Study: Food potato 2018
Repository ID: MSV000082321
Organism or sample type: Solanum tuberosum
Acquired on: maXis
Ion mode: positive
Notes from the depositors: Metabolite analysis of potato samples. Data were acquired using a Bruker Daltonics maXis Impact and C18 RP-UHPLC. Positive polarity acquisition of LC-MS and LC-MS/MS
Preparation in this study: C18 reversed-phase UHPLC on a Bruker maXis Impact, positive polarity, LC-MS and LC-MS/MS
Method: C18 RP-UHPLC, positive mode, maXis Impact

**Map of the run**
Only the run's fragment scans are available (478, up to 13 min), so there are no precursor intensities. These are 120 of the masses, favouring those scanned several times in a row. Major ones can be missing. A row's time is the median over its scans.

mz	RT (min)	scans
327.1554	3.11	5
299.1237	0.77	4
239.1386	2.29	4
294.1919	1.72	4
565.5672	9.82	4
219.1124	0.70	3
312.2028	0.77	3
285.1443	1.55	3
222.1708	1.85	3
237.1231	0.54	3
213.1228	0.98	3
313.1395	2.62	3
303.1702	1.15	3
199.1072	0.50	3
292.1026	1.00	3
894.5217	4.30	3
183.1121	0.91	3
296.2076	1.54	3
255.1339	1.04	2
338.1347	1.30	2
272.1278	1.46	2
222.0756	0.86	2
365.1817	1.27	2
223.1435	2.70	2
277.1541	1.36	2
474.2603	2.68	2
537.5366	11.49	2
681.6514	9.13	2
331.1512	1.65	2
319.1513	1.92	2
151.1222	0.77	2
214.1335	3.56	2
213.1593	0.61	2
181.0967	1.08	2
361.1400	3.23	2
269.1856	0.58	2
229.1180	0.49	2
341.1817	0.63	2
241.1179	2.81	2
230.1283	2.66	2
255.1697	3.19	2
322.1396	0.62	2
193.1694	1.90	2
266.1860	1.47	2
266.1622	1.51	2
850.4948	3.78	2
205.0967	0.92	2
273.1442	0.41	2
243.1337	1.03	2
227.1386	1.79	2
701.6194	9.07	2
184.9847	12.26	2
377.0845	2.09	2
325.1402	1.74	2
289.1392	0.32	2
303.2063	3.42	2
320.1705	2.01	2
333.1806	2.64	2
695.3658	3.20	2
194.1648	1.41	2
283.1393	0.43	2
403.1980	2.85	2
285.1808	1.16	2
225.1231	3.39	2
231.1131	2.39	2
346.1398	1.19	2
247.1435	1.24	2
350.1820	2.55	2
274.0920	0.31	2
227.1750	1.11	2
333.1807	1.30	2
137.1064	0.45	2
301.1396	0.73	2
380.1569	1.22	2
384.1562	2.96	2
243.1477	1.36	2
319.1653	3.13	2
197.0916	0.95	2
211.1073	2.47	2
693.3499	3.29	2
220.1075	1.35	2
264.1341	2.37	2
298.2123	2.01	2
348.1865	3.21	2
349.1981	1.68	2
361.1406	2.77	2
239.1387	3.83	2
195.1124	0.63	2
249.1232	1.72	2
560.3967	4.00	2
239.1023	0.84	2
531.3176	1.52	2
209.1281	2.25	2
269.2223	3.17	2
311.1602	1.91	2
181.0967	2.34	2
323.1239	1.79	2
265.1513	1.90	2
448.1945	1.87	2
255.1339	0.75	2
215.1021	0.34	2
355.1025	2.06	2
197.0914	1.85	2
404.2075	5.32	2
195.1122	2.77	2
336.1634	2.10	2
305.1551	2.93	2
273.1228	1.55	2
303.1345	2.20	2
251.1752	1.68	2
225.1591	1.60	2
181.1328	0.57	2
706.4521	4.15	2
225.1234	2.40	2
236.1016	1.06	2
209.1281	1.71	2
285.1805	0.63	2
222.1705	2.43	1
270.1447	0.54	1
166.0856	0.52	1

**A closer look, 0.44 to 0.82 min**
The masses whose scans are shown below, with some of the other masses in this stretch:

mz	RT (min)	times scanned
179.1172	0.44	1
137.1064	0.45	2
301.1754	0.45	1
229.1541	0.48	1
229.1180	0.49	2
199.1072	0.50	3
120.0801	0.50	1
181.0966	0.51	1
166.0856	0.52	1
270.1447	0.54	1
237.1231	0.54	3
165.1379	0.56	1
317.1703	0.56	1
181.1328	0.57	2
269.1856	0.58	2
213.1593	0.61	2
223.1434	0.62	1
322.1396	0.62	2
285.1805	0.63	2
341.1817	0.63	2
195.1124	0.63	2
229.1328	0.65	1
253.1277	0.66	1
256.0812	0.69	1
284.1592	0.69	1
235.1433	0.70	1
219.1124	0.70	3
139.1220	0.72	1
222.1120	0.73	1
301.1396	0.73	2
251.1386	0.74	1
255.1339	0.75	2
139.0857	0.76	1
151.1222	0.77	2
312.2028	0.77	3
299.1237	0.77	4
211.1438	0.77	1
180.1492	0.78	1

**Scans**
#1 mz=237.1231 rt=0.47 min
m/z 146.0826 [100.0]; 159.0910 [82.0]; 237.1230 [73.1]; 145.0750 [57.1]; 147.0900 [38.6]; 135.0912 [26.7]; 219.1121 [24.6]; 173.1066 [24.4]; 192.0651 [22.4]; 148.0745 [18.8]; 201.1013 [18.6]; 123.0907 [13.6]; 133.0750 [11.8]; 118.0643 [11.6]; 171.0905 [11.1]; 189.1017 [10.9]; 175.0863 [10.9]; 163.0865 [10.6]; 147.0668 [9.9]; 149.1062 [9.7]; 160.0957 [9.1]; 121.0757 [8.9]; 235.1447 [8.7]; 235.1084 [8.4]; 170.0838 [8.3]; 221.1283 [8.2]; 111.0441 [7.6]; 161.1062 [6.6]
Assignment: Mass differences fit H2O to 219.1121, 2 H2O to 201.1013, C2H7N to 192.0651, CH2O2 + H2O to 173.1066. C12H17N2O3+; most likely C12H16N2O3 as [M+H]+. No structure assigned. Confidence 0.78.

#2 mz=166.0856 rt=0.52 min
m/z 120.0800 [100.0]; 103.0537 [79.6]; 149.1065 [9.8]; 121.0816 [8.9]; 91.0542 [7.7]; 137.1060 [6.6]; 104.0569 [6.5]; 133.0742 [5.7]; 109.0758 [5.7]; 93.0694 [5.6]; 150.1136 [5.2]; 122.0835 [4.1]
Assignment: Mass differences fit CH2O2 to 120.0800. C9H12NO2+; most likely C9H11NO2 as [M+H]+. No structure assigned. This scan alone may not settle the call. Confidence 0.75.

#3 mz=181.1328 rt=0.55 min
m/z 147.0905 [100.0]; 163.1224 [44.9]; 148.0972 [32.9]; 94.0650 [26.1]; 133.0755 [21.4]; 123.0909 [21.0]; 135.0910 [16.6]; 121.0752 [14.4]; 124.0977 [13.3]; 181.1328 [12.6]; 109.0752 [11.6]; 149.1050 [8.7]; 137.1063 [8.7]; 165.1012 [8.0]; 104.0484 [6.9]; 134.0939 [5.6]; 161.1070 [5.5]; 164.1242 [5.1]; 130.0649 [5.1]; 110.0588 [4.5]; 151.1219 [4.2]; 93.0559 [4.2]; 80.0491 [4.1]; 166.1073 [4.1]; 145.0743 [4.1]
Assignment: Assigned ions: 163.1224 C10H15N2+, 133.0755 C8H9N2+, 123.0909 C7H11N2+, 94.0650 C6H8N+. The ion is C10H17N2O+. Confidence 1.00.

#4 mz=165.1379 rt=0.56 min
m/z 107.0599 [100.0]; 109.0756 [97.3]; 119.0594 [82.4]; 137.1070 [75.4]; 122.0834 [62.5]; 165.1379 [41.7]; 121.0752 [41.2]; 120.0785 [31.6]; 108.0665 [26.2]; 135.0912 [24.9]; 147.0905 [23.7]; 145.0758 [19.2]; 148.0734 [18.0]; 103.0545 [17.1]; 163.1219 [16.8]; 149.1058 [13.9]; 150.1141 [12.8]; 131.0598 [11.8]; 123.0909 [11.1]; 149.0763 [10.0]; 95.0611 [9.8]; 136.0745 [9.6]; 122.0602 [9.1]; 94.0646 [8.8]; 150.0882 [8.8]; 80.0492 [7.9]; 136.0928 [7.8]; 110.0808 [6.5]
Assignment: Mass differences fit C2H4 to 137.1070, C3H6 to 123.0909, C2H7N to 120.0785, C4H8 to 109.0756. C10H17N2+; most likely C10H16N2 as [M+H]+. No structure assigned. Confidence 0.85.

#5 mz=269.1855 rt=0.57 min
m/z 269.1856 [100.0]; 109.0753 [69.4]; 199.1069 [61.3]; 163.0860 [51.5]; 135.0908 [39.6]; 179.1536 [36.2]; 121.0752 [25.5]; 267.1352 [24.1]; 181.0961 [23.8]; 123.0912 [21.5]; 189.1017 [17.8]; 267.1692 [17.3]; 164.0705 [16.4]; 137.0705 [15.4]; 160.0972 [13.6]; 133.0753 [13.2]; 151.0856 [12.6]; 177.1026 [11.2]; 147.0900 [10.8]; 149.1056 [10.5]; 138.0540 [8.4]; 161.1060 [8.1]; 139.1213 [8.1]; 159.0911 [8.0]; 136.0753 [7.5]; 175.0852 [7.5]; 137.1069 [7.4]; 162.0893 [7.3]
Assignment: Low-mass fragments fit 137.1069 C8H13N2+, 123.0912 C7H11N2+. Tentative formulas, best first: C14H25N2O3+, score 0.17.

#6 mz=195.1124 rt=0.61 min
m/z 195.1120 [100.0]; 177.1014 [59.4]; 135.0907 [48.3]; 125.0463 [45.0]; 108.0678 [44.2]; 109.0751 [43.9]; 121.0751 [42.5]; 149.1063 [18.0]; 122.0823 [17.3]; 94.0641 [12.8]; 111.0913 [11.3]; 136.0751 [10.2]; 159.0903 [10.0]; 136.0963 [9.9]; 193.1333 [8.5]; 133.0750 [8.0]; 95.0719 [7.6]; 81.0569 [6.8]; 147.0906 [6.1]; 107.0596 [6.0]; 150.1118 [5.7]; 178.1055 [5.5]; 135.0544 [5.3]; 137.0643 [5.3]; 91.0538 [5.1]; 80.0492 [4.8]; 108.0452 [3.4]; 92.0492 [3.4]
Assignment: C10H15N2O2+; most likely C10H14N2O2 as [M+H]+. No structure assigned. Confidence 1.00.

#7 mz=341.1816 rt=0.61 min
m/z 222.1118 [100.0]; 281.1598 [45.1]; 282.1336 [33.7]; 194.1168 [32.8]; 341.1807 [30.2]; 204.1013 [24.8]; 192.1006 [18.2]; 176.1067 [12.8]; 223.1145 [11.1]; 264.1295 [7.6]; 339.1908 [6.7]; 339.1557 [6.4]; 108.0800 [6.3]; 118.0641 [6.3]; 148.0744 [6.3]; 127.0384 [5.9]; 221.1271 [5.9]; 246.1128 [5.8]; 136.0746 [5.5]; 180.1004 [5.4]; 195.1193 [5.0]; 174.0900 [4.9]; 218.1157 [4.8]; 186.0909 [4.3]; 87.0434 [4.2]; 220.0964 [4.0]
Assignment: Mass differences fit C2H4O2 to 281.1598. Tentative formulas, best first: C15H25N4O5+, score 0.49.

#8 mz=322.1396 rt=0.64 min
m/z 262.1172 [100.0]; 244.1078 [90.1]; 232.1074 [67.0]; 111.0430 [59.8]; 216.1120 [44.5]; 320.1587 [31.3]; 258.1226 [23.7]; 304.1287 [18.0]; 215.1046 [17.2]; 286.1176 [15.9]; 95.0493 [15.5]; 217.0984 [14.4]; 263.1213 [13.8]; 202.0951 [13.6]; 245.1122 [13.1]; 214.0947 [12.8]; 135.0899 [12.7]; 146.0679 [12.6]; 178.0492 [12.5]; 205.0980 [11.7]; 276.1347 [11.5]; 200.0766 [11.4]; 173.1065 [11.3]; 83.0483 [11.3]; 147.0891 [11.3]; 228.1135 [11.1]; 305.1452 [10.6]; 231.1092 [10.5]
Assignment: C15H20N3O5+; most likely C15H19N3O5 as [M+H]+. No structure assigned. Confidence 0.90.

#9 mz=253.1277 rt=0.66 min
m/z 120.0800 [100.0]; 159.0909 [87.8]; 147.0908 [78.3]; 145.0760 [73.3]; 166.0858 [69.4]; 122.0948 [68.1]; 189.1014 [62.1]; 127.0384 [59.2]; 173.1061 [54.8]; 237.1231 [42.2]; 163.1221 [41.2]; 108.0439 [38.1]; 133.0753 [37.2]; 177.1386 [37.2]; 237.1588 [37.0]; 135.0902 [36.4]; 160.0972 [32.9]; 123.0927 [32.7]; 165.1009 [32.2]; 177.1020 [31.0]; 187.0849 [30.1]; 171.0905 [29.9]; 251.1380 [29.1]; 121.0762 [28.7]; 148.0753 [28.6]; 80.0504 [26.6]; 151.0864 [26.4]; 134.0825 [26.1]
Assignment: Ion formula probably C11H17N4O3+. This scan alone may not settle the call. Confidence 0.80.

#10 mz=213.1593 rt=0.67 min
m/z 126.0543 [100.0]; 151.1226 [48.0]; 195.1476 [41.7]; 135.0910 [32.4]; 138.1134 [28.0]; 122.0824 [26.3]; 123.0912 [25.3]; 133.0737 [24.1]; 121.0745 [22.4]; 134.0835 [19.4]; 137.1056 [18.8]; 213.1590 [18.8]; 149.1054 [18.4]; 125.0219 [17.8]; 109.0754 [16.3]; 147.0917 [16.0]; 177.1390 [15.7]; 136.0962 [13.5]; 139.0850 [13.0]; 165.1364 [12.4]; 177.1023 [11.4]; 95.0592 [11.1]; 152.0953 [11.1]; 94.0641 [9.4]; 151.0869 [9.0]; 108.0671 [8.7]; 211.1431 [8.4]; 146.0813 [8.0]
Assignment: The ion is C11H21N2O2+. Confidence 0.97.

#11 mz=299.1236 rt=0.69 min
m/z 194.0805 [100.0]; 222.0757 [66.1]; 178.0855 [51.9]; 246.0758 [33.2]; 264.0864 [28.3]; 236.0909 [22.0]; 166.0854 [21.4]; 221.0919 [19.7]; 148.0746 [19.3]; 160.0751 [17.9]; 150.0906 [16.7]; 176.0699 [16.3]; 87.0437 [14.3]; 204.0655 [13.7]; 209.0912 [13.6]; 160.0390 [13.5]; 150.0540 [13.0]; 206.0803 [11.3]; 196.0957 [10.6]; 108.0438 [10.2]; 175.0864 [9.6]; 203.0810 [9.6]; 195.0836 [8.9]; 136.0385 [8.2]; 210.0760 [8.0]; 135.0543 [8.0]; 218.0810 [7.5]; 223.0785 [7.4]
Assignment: Mass differences fit H2O + NH3 to 264.0864. Ion formula probably C13H19N2O6+. Confidence 0.81.

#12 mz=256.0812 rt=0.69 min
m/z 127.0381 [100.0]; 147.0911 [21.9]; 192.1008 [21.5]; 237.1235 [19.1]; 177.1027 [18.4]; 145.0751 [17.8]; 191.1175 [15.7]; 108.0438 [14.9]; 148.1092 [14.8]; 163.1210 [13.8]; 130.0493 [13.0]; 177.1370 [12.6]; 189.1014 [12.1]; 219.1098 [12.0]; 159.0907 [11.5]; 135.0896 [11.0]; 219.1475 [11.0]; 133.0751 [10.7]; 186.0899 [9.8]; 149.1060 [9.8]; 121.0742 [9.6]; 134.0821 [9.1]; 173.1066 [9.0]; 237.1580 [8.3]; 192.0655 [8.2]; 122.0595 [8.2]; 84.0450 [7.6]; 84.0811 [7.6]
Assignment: Mass differences fit C5H7NO3 to 127.0381. C11H14NO6+; most likely C11H13NO6 as [M+H]+. No structure assigned.

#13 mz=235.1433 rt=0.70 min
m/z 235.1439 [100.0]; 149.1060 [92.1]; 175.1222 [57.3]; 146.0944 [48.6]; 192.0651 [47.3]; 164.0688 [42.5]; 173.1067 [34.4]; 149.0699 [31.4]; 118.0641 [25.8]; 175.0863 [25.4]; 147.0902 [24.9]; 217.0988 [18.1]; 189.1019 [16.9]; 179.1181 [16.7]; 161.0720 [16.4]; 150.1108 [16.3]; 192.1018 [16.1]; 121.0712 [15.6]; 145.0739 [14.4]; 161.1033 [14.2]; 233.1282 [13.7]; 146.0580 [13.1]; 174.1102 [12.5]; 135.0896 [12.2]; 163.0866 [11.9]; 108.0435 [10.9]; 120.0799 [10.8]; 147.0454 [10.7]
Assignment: Mass differences fit C2H6O to 189.1019, C2H4O2 to 175.1222. Tentative formulas, best first: C13H19N2O2+, score 0.73. The first would be C13H18N2O2 as [M+H]+. Assuming C13H19N2O2+: fragments: 175.1222 C11H15N2+, 164.0688 C9H10NO2+, 146.0944 C10H12N+.

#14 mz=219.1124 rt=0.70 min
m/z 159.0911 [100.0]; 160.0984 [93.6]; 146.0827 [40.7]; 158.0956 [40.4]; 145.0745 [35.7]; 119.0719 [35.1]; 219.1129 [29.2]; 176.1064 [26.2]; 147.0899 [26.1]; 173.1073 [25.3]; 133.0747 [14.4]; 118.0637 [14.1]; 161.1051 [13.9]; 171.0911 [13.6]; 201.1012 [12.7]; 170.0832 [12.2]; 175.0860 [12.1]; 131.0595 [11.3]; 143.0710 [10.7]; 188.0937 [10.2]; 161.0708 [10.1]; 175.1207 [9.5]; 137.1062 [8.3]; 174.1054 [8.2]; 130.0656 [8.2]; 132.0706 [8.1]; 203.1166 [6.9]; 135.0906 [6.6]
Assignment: The ion is C12H15N2O2+. Confidence 0.99.

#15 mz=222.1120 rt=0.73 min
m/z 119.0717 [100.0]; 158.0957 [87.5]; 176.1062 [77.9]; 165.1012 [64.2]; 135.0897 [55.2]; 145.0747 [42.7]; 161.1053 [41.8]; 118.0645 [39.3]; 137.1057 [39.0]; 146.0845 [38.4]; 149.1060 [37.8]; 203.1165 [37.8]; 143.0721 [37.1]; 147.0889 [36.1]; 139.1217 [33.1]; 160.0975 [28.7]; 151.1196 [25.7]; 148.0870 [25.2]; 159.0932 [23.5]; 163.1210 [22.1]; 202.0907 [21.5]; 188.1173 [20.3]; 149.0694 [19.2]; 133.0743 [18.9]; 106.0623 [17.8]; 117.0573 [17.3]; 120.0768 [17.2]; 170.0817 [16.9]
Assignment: Mass differences fit CH2O2 to 176.1062, CH2O2 + H2O to 158.0957. Assigned ions: 176.1062 C11H14NO+, 158.0957 C11H12N+, 118.0645 C8H8N+. C12H16NO3+; most likely C12H15NO3 as [M+H]+. No structure assigned.

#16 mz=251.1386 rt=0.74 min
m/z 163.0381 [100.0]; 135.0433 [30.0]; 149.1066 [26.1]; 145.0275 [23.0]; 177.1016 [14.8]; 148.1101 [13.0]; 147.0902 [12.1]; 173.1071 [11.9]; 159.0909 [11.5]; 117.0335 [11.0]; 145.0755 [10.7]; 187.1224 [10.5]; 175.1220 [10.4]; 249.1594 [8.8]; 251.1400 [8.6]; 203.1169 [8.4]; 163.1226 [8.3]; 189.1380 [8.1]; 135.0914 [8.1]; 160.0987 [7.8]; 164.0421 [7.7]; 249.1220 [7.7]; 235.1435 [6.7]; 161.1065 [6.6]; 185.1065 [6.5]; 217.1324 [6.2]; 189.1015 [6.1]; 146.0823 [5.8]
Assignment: Mass differences fit CH2O2 + H2O to 187.1224. Likely Caffeoyl putrescin, NCCCCNC(=O)C=Cc1ccc(O)c(O)c1 or a close isomer (C13H18N2O3, [M+H]+). Confidence 0.76.
Ranked candidates for C13H18N2O3 [M+H]+:
  Caffeoyl putrescin, NCCCCNC(=O)C=Cc1ccc(O)c(O)c1: 0.14
  something else: 0.86

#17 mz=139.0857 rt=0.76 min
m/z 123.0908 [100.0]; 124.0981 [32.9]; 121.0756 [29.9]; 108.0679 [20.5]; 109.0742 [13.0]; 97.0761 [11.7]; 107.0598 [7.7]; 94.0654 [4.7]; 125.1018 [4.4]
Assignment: Mass differences fit H2O to 121.0756, CH2O to 109.0742. Ion formula probably C7H11N2O+.

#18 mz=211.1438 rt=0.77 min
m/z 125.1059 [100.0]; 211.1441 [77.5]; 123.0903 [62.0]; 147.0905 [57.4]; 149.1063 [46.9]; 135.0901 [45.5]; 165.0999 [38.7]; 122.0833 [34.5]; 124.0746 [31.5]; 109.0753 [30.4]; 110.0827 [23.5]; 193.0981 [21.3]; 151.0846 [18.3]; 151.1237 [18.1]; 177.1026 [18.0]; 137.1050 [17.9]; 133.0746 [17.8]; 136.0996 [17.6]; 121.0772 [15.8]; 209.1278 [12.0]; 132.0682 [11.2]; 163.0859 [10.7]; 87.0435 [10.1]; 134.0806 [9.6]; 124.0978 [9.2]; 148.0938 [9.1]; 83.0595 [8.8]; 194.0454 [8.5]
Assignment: Fragments: 165.0999 C9H13N2O+, 125.1059 C7H13N2+, 124.0746 C7H10NO+, 123.0903 C7H11N2+. C11H19N2O2+; most likely C11H18N2O2 as [M+H]+. No structure assigned. Confidence 0.85.

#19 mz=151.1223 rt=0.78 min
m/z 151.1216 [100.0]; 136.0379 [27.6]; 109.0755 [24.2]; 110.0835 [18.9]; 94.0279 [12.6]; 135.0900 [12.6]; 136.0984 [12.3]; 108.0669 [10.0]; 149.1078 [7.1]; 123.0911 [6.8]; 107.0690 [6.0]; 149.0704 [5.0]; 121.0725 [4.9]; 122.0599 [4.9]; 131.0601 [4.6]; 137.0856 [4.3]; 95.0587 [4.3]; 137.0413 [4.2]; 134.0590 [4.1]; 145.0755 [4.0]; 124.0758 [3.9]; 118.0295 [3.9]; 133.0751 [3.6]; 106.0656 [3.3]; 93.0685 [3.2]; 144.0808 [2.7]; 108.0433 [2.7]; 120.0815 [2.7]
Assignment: Mass differences fit C2H4 to 123.0911, C3H6 to 109.0755, C4H8 to 95.0587. Ion formula probably C9H15N2+. This scan alone may not settle the call.

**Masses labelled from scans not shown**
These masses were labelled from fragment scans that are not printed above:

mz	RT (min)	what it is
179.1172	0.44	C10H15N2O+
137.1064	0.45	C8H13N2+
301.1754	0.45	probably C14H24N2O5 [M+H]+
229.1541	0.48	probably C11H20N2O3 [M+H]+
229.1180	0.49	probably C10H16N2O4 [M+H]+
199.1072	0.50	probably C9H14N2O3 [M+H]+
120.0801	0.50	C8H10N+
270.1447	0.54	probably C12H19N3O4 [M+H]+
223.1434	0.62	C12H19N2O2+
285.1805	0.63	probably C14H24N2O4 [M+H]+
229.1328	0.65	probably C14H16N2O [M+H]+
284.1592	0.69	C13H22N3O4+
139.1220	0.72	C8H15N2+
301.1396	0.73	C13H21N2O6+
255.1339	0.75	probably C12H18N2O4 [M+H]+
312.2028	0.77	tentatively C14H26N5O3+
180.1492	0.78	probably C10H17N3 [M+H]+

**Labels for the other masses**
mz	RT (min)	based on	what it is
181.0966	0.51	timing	probably [M+H-H2O]+ of the molecule that gives 199.1072 (C9H14N2O3)
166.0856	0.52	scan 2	probably C9H11NO2 [M+H]+
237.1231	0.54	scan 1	probably C12H16N2O3 [M+H]+
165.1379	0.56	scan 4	probably C10H16N2 [M+H]+
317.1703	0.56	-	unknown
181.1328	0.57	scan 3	C10H17N2O+
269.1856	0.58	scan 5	unknown
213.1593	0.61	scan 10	C11H21N2O2+
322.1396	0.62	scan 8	probably C15H19N3O5 [M+H]+
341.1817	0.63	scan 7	unknown
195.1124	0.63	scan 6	probably C10H14N2O2 [M+H]+
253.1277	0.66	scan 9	tentatively C11H17N4O3+
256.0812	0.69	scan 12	probably C11H13NO6 [M+H]+
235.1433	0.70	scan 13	unknown
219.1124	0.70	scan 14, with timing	probably [M+H-2H2O]+ of the molecule that gives 255.1339 (C12H18N2O4)
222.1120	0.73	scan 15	probably C12H15NO3 [M+H]+
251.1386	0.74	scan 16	likely Caffeoyl putrescin or an isomer, C13H18N2O3 [M+H]+
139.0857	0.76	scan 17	tentatively C7H11N2O+
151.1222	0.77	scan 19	tentatively C9H15N2+
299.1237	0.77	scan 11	tentatively C13H19N2O6+
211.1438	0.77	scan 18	probably C11H18N2O2 [M+H]+

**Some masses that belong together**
- At 0.50 min, 2 masses probably come from one molecule, C9H14N2O3: 199.1072 [M+H]+ and 181.0966 [M+H-H2O]+.
- At 0.75 min, 2 masses probably come from one molecule, C12H18N2O4: 255.1339 [M+H]+ and 219.1124 [M+H-2H2O]+.